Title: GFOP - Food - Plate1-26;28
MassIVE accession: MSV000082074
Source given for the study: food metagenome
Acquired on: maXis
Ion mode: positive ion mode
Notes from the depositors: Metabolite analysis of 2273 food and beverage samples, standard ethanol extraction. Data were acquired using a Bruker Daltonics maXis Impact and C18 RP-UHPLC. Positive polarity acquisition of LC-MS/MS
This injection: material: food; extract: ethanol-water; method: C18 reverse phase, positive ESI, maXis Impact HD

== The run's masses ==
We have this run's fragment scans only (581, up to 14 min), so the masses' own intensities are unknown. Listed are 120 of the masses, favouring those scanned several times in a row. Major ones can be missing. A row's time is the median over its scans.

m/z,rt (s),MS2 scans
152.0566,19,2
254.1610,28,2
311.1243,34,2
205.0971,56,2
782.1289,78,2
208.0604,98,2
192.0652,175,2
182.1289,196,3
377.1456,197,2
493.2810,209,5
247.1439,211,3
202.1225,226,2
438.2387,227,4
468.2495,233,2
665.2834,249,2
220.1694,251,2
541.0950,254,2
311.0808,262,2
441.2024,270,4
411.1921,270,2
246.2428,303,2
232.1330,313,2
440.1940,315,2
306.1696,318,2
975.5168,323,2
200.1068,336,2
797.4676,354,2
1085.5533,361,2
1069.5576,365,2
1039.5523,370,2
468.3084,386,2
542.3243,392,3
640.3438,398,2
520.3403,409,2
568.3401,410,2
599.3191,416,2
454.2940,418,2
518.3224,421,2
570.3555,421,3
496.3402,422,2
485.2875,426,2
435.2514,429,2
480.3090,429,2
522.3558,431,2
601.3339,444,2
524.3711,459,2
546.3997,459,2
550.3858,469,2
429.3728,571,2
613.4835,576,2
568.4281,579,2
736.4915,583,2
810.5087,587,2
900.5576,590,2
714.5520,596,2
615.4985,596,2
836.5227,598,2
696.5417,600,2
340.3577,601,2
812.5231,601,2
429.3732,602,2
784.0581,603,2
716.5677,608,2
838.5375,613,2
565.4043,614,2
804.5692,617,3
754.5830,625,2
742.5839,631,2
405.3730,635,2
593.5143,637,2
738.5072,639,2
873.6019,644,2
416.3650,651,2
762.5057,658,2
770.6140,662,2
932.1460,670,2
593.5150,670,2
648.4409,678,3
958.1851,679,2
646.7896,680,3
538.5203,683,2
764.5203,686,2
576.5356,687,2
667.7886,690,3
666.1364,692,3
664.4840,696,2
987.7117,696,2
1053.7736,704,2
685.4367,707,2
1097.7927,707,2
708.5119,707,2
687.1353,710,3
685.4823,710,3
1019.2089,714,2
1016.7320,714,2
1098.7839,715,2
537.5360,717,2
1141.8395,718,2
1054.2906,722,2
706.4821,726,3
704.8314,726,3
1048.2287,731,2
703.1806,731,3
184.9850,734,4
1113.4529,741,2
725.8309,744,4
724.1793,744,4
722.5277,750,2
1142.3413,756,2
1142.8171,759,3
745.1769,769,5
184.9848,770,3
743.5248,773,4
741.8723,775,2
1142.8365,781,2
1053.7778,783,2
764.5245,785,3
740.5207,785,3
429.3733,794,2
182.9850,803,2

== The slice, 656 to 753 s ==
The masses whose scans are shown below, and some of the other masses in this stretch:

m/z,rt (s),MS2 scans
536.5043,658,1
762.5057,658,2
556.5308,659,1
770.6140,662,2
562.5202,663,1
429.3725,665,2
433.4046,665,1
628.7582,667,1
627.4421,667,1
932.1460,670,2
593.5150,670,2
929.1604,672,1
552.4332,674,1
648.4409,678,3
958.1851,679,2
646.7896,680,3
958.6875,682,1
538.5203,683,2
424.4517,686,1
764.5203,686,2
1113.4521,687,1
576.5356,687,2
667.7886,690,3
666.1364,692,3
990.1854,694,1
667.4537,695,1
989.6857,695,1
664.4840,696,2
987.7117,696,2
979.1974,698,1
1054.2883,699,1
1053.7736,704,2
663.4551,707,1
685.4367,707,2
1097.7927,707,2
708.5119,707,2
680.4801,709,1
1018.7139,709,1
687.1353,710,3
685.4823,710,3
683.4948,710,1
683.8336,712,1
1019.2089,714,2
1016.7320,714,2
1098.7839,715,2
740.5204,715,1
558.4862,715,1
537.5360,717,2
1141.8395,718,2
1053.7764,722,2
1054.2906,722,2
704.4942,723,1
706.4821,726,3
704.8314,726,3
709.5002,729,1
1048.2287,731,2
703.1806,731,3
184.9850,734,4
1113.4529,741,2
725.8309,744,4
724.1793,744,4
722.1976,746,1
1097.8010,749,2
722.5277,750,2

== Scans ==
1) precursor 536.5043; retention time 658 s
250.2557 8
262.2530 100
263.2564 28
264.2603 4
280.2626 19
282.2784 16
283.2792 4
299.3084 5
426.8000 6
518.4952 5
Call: A weak lead: Cer 34:2;O2, C34H65NO3, [M+H]+. Another ion of the same compound would help confirm this.
Assigned peaks: 518.4952 C34H64NO2+ (loss of H2O) | 282.2784 C18H36NO+ | 280.2626 C18H34NO+ | 262.2530 C18H32N+

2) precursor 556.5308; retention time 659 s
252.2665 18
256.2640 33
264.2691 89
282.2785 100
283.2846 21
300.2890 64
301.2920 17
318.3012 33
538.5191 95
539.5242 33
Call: Probably Cer 34:0;O3, C34H69NO4, as [M+H]+.
Assigned peaks: 538.5191 C34H68NO3+ (loss of H2O) | 318.3012 C18H40NO3+ | 300.2890 C18H38NO2+ | 282.2785 C18H36NO+ | 264.2691 C18H34N+ | 256.2640 C16H34NO+

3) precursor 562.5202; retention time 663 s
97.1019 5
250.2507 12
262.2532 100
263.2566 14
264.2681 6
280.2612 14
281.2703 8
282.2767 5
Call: Probably Cer 36:3;O2, C36H67NO3, as [M+H]+.
Assigned peaks: 264.2681 C18H34N+ | 262.2532 C18H32N+ | 97.1019 C7H13+

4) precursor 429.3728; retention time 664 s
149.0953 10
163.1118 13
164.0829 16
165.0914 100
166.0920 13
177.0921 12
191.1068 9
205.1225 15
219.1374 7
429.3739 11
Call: C29H49O2+; most likely C29H48O2 as [M+H]+. No structure assigned. Likely class: Prenol lipids.
Assigned peaks: 429.3739 C29H49O2+ (precursor) | 219.1374 C14H19O2+ | 205.1225 C13H17O2+ | 191.1068 C12H15O2+ | 165.0914 C10H13O2+ | 164.0829 C10H12O2+• | 163.1118 C11H15O+ | 149.0953 C10H13O+

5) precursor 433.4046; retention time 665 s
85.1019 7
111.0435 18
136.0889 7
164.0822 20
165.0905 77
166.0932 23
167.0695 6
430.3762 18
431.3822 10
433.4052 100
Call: Tentative composition C29H53O2+. This scan alone may not settle the call.
Assigned peaks: 433.4052 C29H53O2+ (precursor) | 165.0905 C10H13O2+ | 111.0435 C6H7O2+ | 85.1019 C6H13+

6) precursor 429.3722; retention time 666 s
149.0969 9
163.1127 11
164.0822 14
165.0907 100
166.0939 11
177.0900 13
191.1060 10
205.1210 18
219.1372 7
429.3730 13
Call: Ion formula C29H49O2+; adduct and structure open. Likely class: Prenol lipids. This scan alone may not settle the call.
Structure candidates for C29H48O2 [M+H]+, most likely first: 23% Cc1c(C)c2c(c(C)c1O)CCC(C)(C=CCC(C)CCCC(C)CCCC(C)C)O2 | 77% none of these
Assigned peaks: 429.3730 C29H49O2+ (precursor) | 219.1372 C14H19O2+ | 191.1060 C12H15O2+ | 177.0900 C11H13O2+ | 165.0907 C10H13O2+ | 164.0822 C10H12O2+• | 149.0969 C10H13O+

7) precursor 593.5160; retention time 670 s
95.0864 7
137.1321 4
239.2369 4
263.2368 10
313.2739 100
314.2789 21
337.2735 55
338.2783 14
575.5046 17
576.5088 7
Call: Tentative composition C37H69O5+.
Assigned peaks: 575.5046 C37H67O4+ (loss of H2O) | 337.2735 C21H37O3+ | 313.2739 C19H37O3+ | 263.2368 C18H31O+ | 239.2369 C16H31O+ | 137.1321 C10H17+ | 95.0864 C7H11+

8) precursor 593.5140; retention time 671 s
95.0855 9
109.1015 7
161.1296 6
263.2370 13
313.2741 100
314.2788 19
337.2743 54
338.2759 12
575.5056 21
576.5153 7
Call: Tentative composition C37H69O5+.
Assigned peaks: 575.5056 C37H67O4+ (loss of H2O) | 337.2743 C21H37O3+ | 313.2741 C19H37O3+ | 263.2370 C18H31O+ | 109.1015 C8H13+ | 95.0855 C7H11+

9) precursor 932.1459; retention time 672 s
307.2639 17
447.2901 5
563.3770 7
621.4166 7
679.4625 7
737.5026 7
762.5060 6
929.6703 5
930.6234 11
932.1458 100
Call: Not annotated.

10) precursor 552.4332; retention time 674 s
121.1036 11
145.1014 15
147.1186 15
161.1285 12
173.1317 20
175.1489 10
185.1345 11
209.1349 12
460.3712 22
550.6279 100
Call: Fragments with one fitting formula: 173.1317 C13H17+, 161.1285 C7H17N2O2+, 145.1014 C11H13+.

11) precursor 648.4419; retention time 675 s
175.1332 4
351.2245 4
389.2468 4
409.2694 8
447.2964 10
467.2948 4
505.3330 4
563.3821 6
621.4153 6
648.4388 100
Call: No confident match or formula.

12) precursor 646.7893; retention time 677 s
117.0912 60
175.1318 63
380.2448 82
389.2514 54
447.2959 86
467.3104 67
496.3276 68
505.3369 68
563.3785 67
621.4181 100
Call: Fragments with one fitting formula: 117.0912 C6H13O2+.

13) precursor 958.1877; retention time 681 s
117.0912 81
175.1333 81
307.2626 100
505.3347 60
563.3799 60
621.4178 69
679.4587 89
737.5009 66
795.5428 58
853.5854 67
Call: Fragments with one fitting formula: 117.0912 C6H13O2+.

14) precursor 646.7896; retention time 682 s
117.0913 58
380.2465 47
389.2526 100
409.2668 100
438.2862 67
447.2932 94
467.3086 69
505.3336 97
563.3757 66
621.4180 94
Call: Fragments with one fitting formula: 117.0913 C6H13O2+.

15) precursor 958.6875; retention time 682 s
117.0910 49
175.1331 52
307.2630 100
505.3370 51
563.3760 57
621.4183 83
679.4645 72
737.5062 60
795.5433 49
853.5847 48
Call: Fragments with one fitting formula: 117.0910 C6H13O2+.

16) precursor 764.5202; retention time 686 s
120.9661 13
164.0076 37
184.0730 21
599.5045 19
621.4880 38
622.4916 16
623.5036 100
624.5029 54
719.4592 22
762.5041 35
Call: Tentative composition C43H75NO8P+.
Assigned peaks: 623.5036 C41H67O4+ | 621.4880 C41H65O4+ | 599.5045 C39H67O4+ | 184.0730 C5H15NO4P+

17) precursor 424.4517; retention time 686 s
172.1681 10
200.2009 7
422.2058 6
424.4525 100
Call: Tentative composition C28H58NO+.

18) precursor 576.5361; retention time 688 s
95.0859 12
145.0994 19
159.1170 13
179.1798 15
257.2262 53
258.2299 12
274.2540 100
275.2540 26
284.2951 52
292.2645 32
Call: Ion formula C37H70NO3+; adduct and structure open. Likely class: Sphingolipids.
Assigned peaks: 292.2645 C19H34NO+ | 284.2951 C18H38NO+ | 257.2262 C19H29+ | 179.1798 C13H23+ | 159.1170 C12H15+ | 95.0859 C7H11+

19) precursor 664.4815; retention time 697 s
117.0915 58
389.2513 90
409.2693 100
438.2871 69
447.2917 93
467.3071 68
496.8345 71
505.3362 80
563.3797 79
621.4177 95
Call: Fragments with one fitting formula: 117.0915 C6H13O2+.

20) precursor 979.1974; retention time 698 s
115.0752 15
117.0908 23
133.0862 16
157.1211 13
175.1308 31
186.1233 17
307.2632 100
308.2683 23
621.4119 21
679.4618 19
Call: Fragments with one fitting formula: 133.0862 C6H13O3+, 117.0908 C6H13O2+, 115.0752 C6H11O2+.

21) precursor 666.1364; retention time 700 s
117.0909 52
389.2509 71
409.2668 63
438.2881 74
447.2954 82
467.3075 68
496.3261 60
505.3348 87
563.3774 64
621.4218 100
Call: Fragments with one fitting formula: 117.0909 C6H13O2+.

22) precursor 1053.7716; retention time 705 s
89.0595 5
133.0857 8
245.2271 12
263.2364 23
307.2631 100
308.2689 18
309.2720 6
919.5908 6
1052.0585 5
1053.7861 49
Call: Fragments with one fitting formula: 133.0857 C6H13O3+, 89.0595 C4H9O2+.

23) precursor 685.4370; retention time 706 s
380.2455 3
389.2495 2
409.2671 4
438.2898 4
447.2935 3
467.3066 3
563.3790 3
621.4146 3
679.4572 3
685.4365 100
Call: Tentative composition C42H63NaO4P+. Another ion of the same compound would help confirm this.

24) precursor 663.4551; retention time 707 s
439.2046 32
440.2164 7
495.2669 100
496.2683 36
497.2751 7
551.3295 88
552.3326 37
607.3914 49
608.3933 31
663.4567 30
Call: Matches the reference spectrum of Tris(2,4-di-tert-butylphenyl)phosphate. Formula C42H63O4P, ion [M+H]+, structure CC(C)(C)c1cc(C(C)(C)C)ccc1OP(=O)(Oc1ccc(C(C)(C)C)cc1C(C)(C)C)Oc1ccc(C(C)(C)C)cc1C(C)(C)C.
Assigned peaks: 663.4567 C42H64O4P+ (precursor) | 607.3914 C38H56O4P+ (loss of C4H8) | 551.3295 C34H48O4P+ | 495.2669 C30H40O4P+ | 439.2046 C26H32O4P+

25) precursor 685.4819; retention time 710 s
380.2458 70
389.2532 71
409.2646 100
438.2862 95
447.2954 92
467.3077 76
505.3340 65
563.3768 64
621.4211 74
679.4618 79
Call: No annotation.

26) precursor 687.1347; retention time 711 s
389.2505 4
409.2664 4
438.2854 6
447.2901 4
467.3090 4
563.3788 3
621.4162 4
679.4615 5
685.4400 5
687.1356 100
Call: Unknown.

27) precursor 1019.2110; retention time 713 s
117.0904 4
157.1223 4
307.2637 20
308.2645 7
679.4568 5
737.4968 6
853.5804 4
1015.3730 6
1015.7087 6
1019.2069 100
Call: Fragments with one fitting formula: 157.1223 C9H17O2+.

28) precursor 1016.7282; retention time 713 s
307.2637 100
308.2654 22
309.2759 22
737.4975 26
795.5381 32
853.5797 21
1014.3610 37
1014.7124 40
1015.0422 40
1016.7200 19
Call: No annotation.

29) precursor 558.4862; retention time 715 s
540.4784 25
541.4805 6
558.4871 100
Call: Ion formula C36H64NO3+; adduct and structure open.
Assigned peaks: 558.4871 C36H64NO3+ (precursor) | 540.4784 C36H62NO2+ (loss of H2O)

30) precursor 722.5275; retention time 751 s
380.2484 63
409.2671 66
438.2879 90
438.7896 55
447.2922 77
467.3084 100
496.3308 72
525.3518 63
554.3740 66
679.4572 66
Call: No annotation.

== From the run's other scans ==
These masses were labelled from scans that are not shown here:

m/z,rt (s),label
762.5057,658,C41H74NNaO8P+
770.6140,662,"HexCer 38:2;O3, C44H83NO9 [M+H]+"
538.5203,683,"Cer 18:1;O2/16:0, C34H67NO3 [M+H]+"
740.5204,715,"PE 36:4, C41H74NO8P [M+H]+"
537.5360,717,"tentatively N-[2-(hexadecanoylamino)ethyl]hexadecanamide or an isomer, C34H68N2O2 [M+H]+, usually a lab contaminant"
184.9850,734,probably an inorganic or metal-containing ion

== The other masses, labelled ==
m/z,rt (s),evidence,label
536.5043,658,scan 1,"tentatively Cer 34:2;O2, C34H65NO3 [M+H]+"
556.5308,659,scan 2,"likely Cer 34:0;O3, C34H69NO4 [M+H]+"
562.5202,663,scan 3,"likely Cer 36:3;O2, C36H67NO3 [M+H]+"
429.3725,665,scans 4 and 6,probably C29H48O2 [M+H]+
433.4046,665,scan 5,tentatively C29H53O2+
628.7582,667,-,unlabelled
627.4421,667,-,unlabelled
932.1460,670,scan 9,unlabelled
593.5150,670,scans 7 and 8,tentatively C37H69O5+
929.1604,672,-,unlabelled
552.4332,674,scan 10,unlabelled
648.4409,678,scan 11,unlabelled
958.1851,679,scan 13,unlabelled
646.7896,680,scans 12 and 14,unlabelled
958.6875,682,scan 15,unlabelled
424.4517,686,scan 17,tentatively C28H58NO+
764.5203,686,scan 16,tentatively C43H75NO8P+
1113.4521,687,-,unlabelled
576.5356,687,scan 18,C37H70NO3+
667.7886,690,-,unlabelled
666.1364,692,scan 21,unlabelled
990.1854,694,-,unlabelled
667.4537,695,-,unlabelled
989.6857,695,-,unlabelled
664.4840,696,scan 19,unlabelled
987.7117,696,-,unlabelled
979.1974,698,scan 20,unlabelled
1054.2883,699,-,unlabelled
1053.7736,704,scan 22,unlabelled
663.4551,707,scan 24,"putatively Tris(2,4-di-tert-butylphenyl)phosphate, C42H63O4P [M+H]+, usually a lab contaminant"
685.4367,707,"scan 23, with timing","probably [M+Na]+ of the molecule that gives 663.4551 (putatively Tris(2,4-di-tert-butylphenyl)phosphate), usually a lab contaminant"
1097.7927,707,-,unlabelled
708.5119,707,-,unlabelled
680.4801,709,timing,"probably [M+NH4]+ of the molecule that gives 663.4551 (putatively Tris(2,4-di-tert-butylphenyl)phosphate), usually a lab contaminant"
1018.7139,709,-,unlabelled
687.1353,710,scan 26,unlabelled
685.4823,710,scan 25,unlabelled
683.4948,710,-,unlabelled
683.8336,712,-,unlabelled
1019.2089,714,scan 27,unlabelled
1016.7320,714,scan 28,unlabelled
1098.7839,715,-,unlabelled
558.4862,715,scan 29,C36H64NO3+
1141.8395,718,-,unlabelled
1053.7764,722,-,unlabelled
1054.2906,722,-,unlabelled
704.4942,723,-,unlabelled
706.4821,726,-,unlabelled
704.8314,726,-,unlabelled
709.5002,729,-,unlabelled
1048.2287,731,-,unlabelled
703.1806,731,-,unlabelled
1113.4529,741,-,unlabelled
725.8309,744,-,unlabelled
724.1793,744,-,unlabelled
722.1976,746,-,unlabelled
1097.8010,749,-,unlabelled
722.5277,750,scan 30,unlabelled

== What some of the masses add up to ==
- At 707 s, 3 masses probably come from one molecule, putatively Tris(2,4-di-tert-butylphenyl)phosphate (C42H63O4P), usually a lab contaminant: 663.4551 [M+H]+, 685.4367 [M+Na]+ and 680.4801 [M+NH4]+.